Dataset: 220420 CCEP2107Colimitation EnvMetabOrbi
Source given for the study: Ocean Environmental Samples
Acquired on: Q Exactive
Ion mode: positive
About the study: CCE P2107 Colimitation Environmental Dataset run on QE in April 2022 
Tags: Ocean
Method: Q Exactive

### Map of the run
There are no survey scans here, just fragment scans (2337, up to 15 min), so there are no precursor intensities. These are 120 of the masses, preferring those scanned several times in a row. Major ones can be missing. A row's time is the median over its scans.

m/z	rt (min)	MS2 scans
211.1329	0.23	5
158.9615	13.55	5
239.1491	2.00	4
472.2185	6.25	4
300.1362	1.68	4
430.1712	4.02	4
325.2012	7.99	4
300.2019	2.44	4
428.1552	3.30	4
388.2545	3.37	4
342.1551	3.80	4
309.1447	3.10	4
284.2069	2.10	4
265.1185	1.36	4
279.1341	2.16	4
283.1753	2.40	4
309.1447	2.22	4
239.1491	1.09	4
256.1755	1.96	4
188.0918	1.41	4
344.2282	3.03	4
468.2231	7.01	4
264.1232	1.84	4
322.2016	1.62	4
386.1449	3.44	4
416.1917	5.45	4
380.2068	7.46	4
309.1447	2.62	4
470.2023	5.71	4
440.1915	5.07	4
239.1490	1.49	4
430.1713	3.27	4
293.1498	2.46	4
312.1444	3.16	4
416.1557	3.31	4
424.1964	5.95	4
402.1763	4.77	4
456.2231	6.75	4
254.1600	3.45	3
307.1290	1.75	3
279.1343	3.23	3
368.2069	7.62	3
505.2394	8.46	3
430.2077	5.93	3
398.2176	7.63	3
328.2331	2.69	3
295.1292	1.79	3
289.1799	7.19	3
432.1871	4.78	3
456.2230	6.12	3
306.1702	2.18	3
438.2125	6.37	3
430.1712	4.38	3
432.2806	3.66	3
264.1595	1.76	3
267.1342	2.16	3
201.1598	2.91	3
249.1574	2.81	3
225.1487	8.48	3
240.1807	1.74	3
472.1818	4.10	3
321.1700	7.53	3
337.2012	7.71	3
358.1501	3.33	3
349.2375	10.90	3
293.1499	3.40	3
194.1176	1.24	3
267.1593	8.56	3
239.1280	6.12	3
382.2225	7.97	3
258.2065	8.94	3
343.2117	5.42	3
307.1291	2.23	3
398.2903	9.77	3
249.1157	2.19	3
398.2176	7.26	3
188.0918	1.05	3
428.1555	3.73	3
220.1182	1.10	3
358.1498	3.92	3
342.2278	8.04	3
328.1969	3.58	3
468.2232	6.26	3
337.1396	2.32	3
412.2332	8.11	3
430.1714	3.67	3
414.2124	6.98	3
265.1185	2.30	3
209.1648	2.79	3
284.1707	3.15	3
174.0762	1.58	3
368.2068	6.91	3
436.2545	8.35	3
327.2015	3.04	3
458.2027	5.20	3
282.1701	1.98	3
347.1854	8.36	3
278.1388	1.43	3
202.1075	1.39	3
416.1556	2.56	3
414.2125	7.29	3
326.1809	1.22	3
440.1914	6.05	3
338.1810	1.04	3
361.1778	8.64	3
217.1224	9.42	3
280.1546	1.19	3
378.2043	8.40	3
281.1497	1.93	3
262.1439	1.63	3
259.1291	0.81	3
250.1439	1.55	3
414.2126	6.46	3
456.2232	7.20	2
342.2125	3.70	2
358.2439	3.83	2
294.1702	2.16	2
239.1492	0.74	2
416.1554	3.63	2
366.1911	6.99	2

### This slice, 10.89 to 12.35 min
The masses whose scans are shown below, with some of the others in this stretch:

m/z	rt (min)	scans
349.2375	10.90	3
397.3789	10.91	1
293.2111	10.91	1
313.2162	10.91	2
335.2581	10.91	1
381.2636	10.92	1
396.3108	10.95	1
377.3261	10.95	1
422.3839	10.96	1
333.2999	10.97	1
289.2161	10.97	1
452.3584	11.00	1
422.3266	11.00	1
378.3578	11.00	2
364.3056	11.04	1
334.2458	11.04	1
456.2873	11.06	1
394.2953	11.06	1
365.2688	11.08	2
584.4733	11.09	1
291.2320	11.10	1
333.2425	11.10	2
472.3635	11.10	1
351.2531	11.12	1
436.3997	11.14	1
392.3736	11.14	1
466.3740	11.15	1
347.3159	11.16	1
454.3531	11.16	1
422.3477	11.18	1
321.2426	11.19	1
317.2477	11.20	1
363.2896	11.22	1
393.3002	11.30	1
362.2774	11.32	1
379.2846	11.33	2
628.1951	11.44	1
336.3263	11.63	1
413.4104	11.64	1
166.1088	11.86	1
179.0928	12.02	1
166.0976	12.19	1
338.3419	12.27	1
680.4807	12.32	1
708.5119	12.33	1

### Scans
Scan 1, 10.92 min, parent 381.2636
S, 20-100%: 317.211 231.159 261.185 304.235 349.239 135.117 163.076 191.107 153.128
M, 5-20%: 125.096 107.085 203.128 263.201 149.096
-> Likely formula C22H36O5 ([M+H]+, ion C22H37O5+).

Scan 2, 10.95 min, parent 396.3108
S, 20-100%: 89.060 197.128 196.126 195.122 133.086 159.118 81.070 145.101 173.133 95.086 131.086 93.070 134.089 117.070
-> Tentative composition C23H42NO4+.

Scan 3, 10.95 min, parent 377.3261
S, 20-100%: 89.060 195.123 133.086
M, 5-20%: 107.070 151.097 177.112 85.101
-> [M+H]+ of C21H44O5; a weak lead is 2-[2-[2-(2-tridecoxyethoxy)ethoxy]ethoxy]ethanol, CCCCCCCCCCCCCOCCOCCOCCOCCO or something close to it. Class: Organooxygen compounds.

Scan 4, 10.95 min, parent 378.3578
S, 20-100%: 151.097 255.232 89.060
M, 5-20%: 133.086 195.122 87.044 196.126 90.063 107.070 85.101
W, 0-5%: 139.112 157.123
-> [M+NH4]+ of C21H44O4; a weak lead is 2-[2-(2-pentadecoxyethoxy)ethoxy]ethanol, CCCCCCCCCCCCCCCOCCOCCOCCO or something close to it. Class: Organooxygen compounds.

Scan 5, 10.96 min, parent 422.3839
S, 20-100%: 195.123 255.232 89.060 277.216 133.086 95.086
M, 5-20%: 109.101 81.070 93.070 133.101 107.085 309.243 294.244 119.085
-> Likely formula C23H48O5 ([M+NH4]+, ion C23H52NO5+).
Possible structures for C23H48O5 [M+NH4]+ (probability):
0.52 2-[2-[2-(2-pentadecoxyethoxy)ethoxy]ethoxy]ethanol, CCCCCCCCCCCCCCCOCCOCCOCCOCCO
0.05 CC(C)CCCC(C)CCCC(C)CCOCCOCCOCCOCCO
0.43 none of these

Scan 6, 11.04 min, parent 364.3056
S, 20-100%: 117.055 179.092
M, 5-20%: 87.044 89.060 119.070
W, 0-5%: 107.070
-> [M+NH4]+ of C19H38O5; a weak lead is methyl 2-[2-(2-dodecoxyethoxy)ethoxy]acetate, CCCCCCCCCCCCOCCOCCOCC(=O)OC or something close to it.

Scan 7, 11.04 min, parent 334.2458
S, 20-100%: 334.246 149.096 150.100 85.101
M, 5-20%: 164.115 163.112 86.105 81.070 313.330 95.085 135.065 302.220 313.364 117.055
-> Losses from the precursor: CH4O to 302.220. Tentative composition C21H33O3+. The selected precursor is its M+1 isotope peak.

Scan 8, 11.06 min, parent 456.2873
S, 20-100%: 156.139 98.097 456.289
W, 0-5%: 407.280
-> Fragments with one fitting formula: 156.139 C9H18NO+, 98.097 C6H12N+. Ranked ion formulas (unconfirmed): C24H43NO5P+, score 0.36. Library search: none.

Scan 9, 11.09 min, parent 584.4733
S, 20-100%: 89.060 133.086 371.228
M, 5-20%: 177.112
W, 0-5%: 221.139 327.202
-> [M+NH4]+ of C30H62O9; a weak lead is CCCCCCCCCCCCCCOCCOCCOCCOCCOCCOCCOCCOCCO or something close to it. Class: Organooxygen compounds.

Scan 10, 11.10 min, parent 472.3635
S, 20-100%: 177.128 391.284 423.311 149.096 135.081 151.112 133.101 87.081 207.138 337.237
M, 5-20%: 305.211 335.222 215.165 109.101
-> Tentative composition C26H50NO6+.

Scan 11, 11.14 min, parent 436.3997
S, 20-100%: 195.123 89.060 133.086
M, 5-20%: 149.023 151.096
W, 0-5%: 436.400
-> [M+NH4]+ of C24H50O5; a weak lead is 2-[2-[2-(2-hexadecoxyethoxy)ethoxy]ethoxy]ethanol, CCCCCCCCCCCCCCCCOCCOCCOCCOCCO or something close to it. Class: Organooxygen compounds.

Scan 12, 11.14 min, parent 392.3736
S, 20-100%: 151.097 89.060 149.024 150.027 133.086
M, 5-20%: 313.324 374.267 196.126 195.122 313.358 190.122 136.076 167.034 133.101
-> [M+NH4]+ of C22H46O4; probably 2-[2-(2-hexadecoxyethoxy)ethoxy]ethanol, CCCCCCCCCCCCCCCCOCCOCCOCCO or a near isomer.

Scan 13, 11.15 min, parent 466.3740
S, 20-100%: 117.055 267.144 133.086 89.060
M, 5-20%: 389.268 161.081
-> [M+NH4]+ of C24H48O7; a weak lead is CCCCCCCCCCCCCOCCOCCOCCOCCOCC(=O)OC or something close to it. Class: Carboxylic acids and derivatives.

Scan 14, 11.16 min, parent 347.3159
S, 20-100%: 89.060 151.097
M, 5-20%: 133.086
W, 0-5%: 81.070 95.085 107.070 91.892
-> [M+H]+ of C20H42O4; probably 2-[2-(2-tetradecoxyethoxy)ethoxy]ethanol, CCCCCCCCCCCCCCOCCOCCOCCO or a near isomer. Class: Organooxygen compounds.

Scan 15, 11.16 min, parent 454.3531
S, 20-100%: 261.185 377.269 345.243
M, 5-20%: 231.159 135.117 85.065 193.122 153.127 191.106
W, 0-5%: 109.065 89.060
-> Tentative composition C26H48NO5+. This ion alone may not settle the call. Much of the strong signal is not assigned to this ion.

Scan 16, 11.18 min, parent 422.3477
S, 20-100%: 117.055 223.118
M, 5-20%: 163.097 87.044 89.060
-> [M+NH4]+ of C22H44O6; a weak lead is methyl 2-[2-[2-(2-tridecoxyethoxy)ethoxy]ethoxy]acetate, CCCCCCCCCCCCCOCCOCCOCCOCC(=O)OC or something close to it. Class: Carboxylic acids and derivatives.

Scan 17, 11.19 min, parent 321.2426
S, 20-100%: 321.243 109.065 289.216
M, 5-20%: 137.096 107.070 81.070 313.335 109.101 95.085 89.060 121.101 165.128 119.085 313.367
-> Losses from the precursor: CH4O to 289.216. Likely formula C20H32O3 ([M+H]+, ion C20H33O3+).

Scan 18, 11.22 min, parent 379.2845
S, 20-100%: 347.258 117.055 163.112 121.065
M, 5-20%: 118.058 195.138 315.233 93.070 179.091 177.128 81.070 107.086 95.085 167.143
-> Losses from the precursor: CH4O to 347.258. Tentative composition C23H39O4+.
Possible structures for C23H38O4 [M+H]+ (probability):
0.05 COCC12CCC3(CC1CCC1C4CCC(OC)C4(C)CCC12)OCCO3
0.05 COC1(OC)CCC2(C)C(CCC3C2CCC2(C)C(OC(C)=O)CCC32)C1
0.90 none of these

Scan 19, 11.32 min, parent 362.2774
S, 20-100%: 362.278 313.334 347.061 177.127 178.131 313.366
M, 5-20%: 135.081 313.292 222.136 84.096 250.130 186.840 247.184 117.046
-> Tentative composition C23H37O3+. The selected precursor is its M+1 isotope peak.

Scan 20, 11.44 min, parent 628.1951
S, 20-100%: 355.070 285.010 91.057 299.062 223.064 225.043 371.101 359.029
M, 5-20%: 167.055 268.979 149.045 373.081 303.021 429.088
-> Reads as siloxane background ion.

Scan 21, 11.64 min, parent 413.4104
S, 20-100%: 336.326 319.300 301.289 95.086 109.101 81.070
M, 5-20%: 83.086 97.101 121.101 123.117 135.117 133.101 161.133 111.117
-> Fragments with one fitting formula: 109.101 C8H13+, 97.101 C7H13+, 95.086 C7H11+, 83.086 C6H11+, 81.070 C6H9+. Ranked ion formulas (unconfirmed): C25H53N2O2+, score 0.36. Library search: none.

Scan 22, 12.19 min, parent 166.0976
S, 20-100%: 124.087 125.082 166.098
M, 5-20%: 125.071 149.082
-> Losses from the precursor: C2H2O to 124.087. Likely formula C8H11N3O ([M+H]+, ion C8H12N3O+).
Possible structures for C8H11N3O [M+H]+ (probability):
0.09 N-(2,5-dimethylpyrimidin-4-yl)acetamide, CC(=O)Nc1nc(C)ncc1C (in silico)
0.04 CC(=O)Nc1cnc(C)nc1C (in silico)
0.04 CC(=O)Nc1nc(C)cnc1C (in silico)
0.83 none of these

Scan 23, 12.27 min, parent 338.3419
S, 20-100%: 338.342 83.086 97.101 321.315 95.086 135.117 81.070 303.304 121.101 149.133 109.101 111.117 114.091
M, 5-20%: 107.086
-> Losses from the precursor: NH3 to 321.315, H2O + NH3 to 303.304. Likely formula C22H43NO ([M+H]+, ion C22H44NO+). Class: Fatty Acyls.

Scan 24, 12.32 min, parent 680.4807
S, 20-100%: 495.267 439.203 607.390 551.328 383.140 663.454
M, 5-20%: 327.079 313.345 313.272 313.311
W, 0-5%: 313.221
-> Losses from the precursor: NH3 to 663.454. Likely Tris(2,4-di-tert-butylphenyl)phosphate, CC(C)(C)c1ccc(OP(=O)(Oc2ccc(C(C)(C)C)cc2C(C)(C)C)Oc2ccc(C(C)(C)C)cc2C(C)(C)C)c(C(C)(C)C)c1 (C42H63O4P, [M+NH4]+). Class: Organic phosphoric acids and derivatives.
Possible structures for C42H63O4P [M+NH4]+ (probability):
0.83 Tris(2,4-di-tert-butylphenyl)phosphate, CC(C)(C)c1ccc(OP(=O)(Oc2ccc(C(C)(C)C)cc2C(C)(C)C)Oc2ccc(C(C)(C)C)cc2C(C)(C)C)c(C(C)(C)C)c1
0.17 none of these

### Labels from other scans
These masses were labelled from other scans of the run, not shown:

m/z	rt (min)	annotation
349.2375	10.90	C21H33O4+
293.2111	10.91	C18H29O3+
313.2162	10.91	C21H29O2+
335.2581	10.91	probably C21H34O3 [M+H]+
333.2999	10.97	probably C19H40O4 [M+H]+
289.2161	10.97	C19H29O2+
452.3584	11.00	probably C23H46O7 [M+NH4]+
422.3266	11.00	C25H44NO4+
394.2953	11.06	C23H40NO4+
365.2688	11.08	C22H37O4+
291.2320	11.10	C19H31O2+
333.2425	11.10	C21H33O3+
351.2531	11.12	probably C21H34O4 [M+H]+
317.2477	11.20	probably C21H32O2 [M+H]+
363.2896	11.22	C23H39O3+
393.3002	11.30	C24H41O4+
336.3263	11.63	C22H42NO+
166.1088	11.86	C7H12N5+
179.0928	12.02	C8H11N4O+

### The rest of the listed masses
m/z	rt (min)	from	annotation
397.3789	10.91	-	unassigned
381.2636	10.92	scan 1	probably C22H36O5 [M+H]+
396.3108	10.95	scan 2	tentatively C23H42NO4+
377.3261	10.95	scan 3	tentatively 2-[2-[2-(2-tridecoxyethoxy)ethoxy]ethoxy]ethanol or an isomer, C21H44O5 [M+H]+, usually a lab contaminant
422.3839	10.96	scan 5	probably C23H48O5 [M+NH4]+
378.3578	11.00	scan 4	tentatively 2-[2-(2-pentadecoxyethoxy)ethoxy]ethanol or an isomer, C21H44O4 [M+NH4]+, usually a lab contaminant
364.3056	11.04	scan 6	tentatively methyl 2-[2-(2-dodecoxyethoxy)ethoxy]acetate or an isomer, C19H38O5 [M+NH4]+, usually a lab contaminant
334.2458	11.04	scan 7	perhaps an isotope peak of C21H33O3+
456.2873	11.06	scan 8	unassigned
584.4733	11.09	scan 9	tentatively CCCCCCCCCCCCCCOCCOCCOCCOCCOCCOCCOCCOCCO or an isomer, C30H62O9 [M+NH4]+, usually a lab contaminant
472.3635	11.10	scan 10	tentatively C26H50NO6+
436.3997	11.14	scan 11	tentatively 2-[2-[2-(2-hexadecoxyethoxy)ethoxy]ethoxy]ethanol or an isomer, C24H50O5 [M+NH4]+, usually a lab contaminant
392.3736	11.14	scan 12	likely 2-[2-(2-hexadecoxyethoxy)ethoxy]ethanol or an isomer, C22H46O4 [M+NH4]+, usually a lab contaminant
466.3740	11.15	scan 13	tentatively CCCCCCCCCCCCCOCCOCCOCCOCCOCC(=O)OC or an isomer, C24H48O7 [M+NH4]+, usually a lab contaminant
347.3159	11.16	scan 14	likely 2-[2-(2-tetradecoxyethoxy)ethoxy]ethanol or an isomer, C20H42O4 [M+H]+, usually a lab contaminant
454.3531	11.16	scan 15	tentatively C26H48NO5+ (the spectrum may be mixed)
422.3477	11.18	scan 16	tentatively methyl 2-[2-[2-(2-tridecoxyethoxy)ethoxy]ethoxy]acetate or an isomer, C22H44O6 [M+NH4]+, usually a lab contaminant
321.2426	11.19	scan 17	probably C20H32O3 [M+H]+
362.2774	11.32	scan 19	perhaps an isotope peak of C23H37O3+
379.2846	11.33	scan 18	tentatively C23H39O4+
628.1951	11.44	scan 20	probably a siloxane background ion
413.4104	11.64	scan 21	unassigned
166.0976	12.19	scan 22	probably C8H11N3O [M+H]+
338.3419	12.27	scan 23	probably C22H43NO [M+H]+
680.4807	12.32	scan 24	likely Tris(2,4-di-tert-butylphenyl)phosphate, C42H63O4P [M+NH4]+, usually a lab contaminant
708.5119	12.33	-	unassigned